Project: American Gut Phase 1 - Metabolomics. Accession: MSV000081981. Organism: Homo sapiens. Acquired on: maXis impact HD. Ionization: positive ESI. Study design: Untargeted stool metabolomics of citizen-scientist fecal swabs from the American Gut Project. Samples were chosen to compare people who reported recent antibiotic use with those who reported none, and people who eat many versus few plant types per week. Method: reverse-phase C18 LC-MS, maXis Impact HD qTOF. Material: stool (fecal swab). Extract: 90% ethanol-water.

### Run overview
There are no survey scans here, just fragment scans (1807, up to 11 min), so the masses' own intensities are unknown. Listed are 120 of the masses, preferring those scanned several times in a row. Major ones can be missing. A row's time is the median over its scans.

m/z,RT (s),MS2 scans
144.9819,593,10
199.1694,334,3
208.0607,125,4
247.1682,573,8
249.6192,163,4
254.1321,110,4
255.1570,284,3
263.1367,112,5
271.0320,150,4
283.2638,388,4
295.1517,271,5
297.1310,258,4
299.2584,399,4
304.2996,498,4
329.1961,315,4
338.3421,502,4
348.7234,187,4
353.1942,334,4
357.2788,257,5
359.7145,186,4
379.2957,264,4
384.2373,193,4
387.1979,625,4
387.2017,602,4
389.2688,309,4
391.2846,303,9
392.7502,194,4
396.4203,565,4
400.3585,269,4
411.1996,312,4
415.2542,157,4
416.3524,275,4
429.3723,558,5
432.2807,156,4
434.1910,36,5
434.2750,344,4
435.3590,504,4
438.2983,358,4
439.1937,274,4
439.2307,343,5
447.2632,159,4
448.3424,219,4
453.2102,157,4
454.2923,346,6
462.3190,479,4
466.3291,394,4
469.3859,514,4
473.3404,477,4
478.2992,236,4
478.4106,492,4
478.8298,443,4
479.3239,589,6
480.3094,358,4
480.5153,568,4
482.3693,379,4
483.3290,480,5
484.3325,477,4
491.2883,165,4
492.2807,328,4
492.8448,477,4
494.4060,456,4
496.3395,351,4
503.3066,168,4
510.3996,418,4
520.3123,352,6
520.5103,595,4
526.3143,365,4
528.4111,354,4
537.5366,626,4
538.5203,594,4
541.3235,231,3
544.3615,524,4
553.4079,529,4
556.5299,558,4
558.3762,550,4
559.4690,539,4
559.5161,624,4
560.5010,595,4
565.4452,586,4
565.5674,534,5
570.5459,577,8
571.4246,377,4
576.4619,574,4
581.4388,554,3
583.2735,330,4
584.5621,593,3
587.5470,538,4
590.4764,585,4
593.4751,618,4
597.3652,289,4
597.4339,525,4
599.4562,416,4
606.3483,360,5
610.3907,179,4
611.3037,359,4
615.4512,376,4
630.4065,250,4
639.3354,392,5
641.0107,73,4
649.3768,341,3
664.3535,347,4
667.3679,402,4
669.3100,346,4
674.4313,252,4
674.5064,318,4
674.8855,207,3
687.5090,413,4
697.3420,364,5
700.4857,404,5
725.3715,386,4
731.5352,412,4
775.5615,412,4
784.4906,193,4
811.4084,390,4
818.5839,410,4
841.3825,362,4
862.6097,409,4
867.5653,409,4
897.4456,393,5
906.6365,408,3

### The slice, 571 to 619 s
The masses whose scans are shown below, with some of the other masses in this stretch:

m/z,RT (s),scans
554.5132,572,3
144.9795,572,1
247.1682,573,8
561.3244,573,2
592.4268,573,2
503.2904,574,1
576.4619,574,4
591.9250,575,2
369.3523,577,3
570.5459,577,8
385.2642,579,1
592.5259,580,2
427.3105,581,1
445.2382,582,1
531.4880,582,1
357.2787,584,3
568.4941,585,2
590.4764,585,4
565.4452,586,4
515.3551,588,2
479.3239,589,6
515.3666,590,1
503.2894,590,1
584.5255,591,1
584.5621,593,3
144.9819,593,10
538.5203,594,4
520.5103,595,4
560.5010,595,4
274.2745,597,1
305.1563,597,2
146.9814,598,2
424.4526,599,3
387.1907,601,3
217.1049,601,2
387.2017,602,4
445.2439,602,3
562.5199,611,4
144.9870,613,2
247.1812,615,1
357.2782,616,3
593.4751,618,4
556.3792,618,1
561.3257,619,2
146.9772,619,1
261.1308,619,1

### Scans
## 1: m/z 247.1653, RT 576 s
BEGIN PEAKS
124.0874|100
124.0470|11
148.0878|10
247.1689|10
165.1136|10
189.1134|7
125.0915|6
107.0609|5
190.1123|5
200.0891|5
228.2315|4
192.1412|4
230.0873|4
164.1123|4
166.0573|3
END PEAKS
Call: Tentative composition C12H19N6+. This scan alone may not settle the call.
Fragment ions:
  107.0609 = C6H7N2+ loss of C6H12N4
  124.0874 = C6H10N3+ loss of C6H9N3
  165.1136 = C8H13N4+ loss of C4H6N2
  189.1134 = C10H13N4+ loss of C2H6N2
  247.1689 = C12H19N6+ precursor

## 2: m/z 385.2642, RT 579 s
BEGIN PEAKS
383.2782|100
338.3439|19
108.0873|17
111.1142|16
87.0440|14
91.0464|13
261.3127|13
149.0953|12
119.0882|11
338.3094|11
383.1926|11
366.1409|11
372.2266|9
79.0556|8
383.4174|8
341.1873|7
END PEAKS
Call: Ion formula C27H33N2+; adduct and structure open. This scan alone may not settle the call. Some main peaks are unassigned, so the spectrum may be mixed.

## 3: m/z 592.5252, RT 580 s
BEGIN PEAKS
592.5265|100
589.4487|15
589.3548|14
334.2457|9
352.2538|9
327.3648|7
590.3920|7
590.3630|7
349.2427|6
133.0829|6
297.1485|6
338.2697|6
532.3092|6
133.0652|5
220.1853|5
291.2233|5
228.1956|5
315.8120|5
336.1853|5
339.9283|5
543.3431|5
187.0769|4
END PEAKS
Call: Tentative composition C35H71NNaO4+. This ion alone may not settle the call.

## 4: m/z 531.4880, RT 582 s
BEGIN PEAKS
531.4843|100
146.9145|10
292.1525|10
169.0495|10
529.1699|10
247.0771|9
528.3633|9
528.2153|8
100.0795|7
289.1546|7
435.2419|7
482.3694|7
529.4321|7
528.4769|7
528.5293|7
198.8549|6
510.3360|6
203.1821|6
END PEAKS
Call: Tentative composition C32H64N2NaO2+. This ion alone may not settle the call.

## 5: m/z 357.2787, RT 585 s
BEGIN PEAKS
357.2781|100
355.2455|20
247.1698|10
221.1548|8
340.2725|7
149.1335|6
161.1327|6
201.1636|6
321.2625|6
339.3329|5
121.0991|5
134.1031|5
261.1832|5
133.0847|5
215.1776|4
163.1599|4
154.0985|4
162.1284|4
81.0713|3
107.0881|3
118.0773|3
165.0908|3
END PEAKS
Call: Tentative composition C24H37O2+.

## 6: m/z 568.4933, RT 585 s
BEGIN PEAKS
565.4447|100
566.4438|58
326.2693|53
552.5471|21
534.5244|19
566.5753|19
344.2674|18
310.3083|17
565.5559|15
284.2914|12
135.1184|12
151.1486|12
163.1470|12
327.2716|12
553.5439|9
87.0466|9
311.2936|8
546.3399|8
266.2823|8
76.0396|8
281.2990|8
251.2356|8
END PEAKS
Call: Tentative composition C34H66NO5+. Some main peaks are unassigned, so the spectrum may be mixed.

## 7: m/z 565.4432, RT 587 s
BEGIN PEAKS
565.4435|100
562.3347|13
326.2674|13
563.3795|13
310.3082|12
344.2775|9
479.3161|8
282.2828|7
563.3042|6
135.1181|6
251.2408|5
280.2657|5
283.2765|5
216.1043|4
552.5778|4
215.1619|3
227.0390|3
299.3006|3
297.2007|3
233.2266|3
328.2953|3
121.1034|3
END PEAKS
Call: Tentative composition C32H62NaO6+. This ion alone may not settle the call.

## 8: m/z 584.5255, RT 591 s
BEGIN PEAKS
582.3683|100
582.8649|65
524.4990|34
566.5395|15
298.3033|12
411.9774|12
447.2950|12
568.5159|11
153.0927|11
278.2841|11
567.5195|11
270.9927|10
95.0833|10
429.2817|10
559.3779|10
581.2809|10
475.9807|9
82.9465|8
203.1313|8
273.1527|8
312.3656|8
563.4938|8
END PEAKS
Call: Tentative composition C35H70NO5+. Some main peaks are unassigned, so the spectrum may be mixed.

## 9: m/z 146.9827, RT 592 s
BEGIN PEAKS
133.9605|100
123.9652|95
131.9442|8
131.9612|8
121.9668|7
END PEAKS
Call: Reads as inorganic or metal-containing ion.

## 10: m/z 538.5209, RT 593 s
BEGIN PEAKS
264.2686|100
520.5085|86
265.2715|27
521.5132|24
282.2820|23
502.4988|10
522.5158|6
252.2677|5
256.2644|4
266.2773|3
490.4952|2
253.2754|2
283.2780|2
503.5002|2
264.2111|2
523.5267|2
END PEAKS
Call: C34H67NO3, seen as [M+H]+: Cer 18:1;O2/16:0. Double-bond positions are not determined. Belongs to ceramide.
Fragment ions:
  252.2677 = C17H34N+
  256.2644 = C16H34NO+
  264.2686 = C18H34N+
  490.4952 = C33H64NO+ loss of CH4O2
  502.4988 = C34H64NO+ loss of 2 H2O
  520.5085 = C34H66NO2+ loss of H2O

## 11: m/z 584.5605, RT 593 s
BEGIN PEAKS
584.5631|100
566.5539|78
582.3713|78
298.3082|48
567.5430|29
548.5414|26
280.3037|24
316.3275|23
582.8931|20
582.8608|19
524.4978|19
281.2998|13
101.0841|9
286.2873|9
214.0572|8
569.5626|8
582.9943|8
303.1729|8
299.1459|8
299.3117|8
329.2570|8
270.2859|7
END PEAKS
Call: Tentative composition C36H74NO4+.

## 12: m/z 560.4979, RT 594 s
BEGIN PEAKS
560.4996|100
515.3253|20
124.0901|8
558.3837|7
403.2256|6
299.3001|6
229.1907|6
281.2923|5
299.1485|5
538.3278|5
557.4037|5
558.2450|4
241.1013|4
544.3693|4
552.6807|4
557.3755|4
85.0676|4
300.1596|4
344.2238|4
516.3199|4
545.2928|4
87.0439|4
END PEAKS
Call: Elutes with scan 10, and together they fit one molecule, C34H67NO3, as [M+H]+ there and [M+Na]+ here. That would make the ion C34H67NNaO3+.

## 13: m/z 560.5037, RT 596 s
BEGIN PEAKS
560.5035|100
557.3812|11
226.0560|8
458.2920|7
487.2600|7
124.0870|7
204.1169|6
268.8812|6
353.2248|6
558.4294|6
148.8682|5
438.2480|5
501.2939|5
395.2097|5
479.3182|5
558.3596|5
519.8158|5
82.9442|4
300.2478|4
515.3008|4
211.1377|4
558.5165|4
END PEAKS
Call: Comes out with scan 10, and together they fit one molecule, C34H67NO3, as [M+H]+ there and [M+Na]+ here. Going by this scan only: Tentative composition C36H66NO3+. This scan alone may not settle the call.

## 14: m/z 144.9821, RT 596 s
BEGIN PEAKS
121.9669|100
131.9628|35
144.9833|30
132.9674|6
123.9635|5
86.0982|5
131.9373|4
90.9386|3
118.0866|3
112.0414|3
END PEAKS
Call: Reads as inorganic or metal-containing ion.

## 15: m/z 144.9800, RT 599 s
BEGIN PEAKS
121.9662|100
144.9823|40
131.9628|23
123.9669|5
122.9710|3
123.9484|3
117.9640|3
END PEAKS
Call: Reads as inorganic or metal-containing ion.

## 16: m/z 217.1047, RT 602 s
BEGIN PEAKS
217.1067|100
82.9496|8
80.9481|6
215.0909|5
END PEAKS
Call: Reads as inorganic or metal-containing ion. This scan alone may not settle the call.

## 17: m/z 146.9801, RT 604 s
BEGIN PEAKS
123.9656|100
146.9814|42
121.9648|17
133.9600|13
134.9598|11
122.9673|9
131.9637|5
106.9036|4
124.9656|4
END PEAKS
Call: Reads as inorganic or metal-containing ion.

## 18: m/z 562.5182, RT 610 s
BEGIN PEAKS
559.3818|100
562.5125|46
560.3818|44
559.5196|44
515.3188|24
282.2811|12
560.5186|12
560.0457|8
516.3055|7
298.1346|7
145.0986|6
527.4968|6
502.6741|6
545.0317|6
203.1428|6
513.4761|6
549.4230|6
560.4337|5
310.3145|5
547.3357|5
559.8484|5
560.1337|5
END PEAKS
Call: Tentative composition C36H68NO3+. This scan alone may not settle the call. Some main peaks are unassigned, so the spectrum may be mixed.

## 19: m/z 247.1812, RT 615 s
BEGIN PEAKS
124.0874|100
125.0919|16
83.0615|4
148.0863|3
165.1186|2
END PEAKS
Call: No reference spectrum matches. Ranked ion formulas (unconfirmed): C15H23N2O+ 0.22.

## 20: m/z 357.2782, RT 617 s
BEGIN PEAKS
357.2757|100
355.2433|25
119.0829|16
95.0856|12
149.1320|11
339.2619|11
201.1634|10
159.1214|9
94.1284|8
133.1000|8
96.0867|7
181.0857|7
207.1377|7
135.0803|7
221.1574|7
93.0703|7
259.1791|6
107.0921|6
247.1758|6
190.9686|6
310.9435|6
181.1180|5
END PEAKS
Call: Tentative composition C24H37O2+.

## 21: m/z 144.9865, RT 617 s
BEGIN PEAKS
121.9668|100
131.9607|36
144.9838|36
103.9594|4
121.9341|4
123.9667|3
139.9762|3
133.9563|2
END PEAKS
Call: Reads as inorganic or metal-containing ion.

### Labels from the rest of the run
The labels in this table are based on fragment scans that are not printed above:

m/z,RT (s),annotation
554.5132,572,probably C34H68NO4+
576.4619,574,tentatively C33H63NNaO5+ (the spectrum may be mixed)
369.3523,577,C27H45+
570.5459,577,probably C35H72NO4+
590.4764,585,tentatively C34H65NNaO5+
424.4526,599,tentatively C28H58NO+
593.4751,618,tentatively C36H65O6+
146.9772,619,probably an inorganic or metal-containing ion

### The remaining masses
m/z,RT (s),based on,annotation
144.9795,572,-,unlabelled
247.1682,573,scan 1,tentatively C12H19N6+
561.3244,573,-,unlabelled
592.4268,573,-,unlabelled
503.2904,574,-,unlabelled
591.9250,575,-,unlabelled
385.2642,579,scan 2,probably C27H33N2+ (the spectrum may be mixed)
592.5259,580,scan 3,tentatively C35H71NNaO4+
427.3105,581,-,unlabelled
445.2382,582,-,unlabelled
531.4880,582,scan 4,tentatively C32H64N2NaO2+
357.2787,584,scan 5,tentatively C24H37O2+
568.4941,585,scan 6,tentatively C34H66NO5+ (the spectrum may be mixed)
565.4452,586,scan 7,tentatively C32H62NaO6+
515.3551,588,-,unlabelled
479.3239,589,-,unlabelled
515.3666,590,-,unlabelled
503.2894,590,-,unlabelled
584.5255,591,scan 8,tentatively C35H70NO5+ (the spectrum may be mixed)
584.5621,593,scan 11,tentatively C36H74NO4+
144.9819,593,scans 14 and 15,probably an inorganic or metal-containing ion
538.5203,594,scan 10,"putatively Cer 18:1;O2/16:0, C34H67NO3 [M+H]+"
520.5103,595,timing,probably [M+H-H2O]+ of the molecule that gives 538.5203 (putatively Cer 18:1;O2/16:0)
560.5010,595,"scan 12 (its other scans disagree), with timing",probably [M+Na]+ of the molecule that gives 538.5203 (putatively Cer 18:1;O2/16:0)
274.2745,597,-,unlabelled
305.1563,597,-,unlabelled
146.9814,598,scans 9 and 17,probably an inorganic or metal-containing ion
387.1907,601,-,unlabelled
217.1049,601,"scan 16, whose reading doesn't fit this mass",unlabelled
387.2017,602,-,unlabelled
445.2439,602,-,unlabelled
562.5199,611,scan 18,tentatively C36H68NO3+ (the spectrum may be mixed)
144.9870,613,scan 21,probably an inorganic or metal-containing ion
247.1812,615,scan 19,unlabelled
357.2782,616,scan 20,tentatively C24H37O2+
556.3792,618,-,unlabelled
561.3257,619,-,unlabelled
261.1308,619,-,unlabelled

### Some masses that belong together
- At 594 s, 3 masses probably come from one molecule, putatively Cer 18:1;O2/16:0 (C34H67NO3): 538.5203 [M+H]+, 560.5010 [M+Na]+ and 520.5103 [M+H-H2O]+.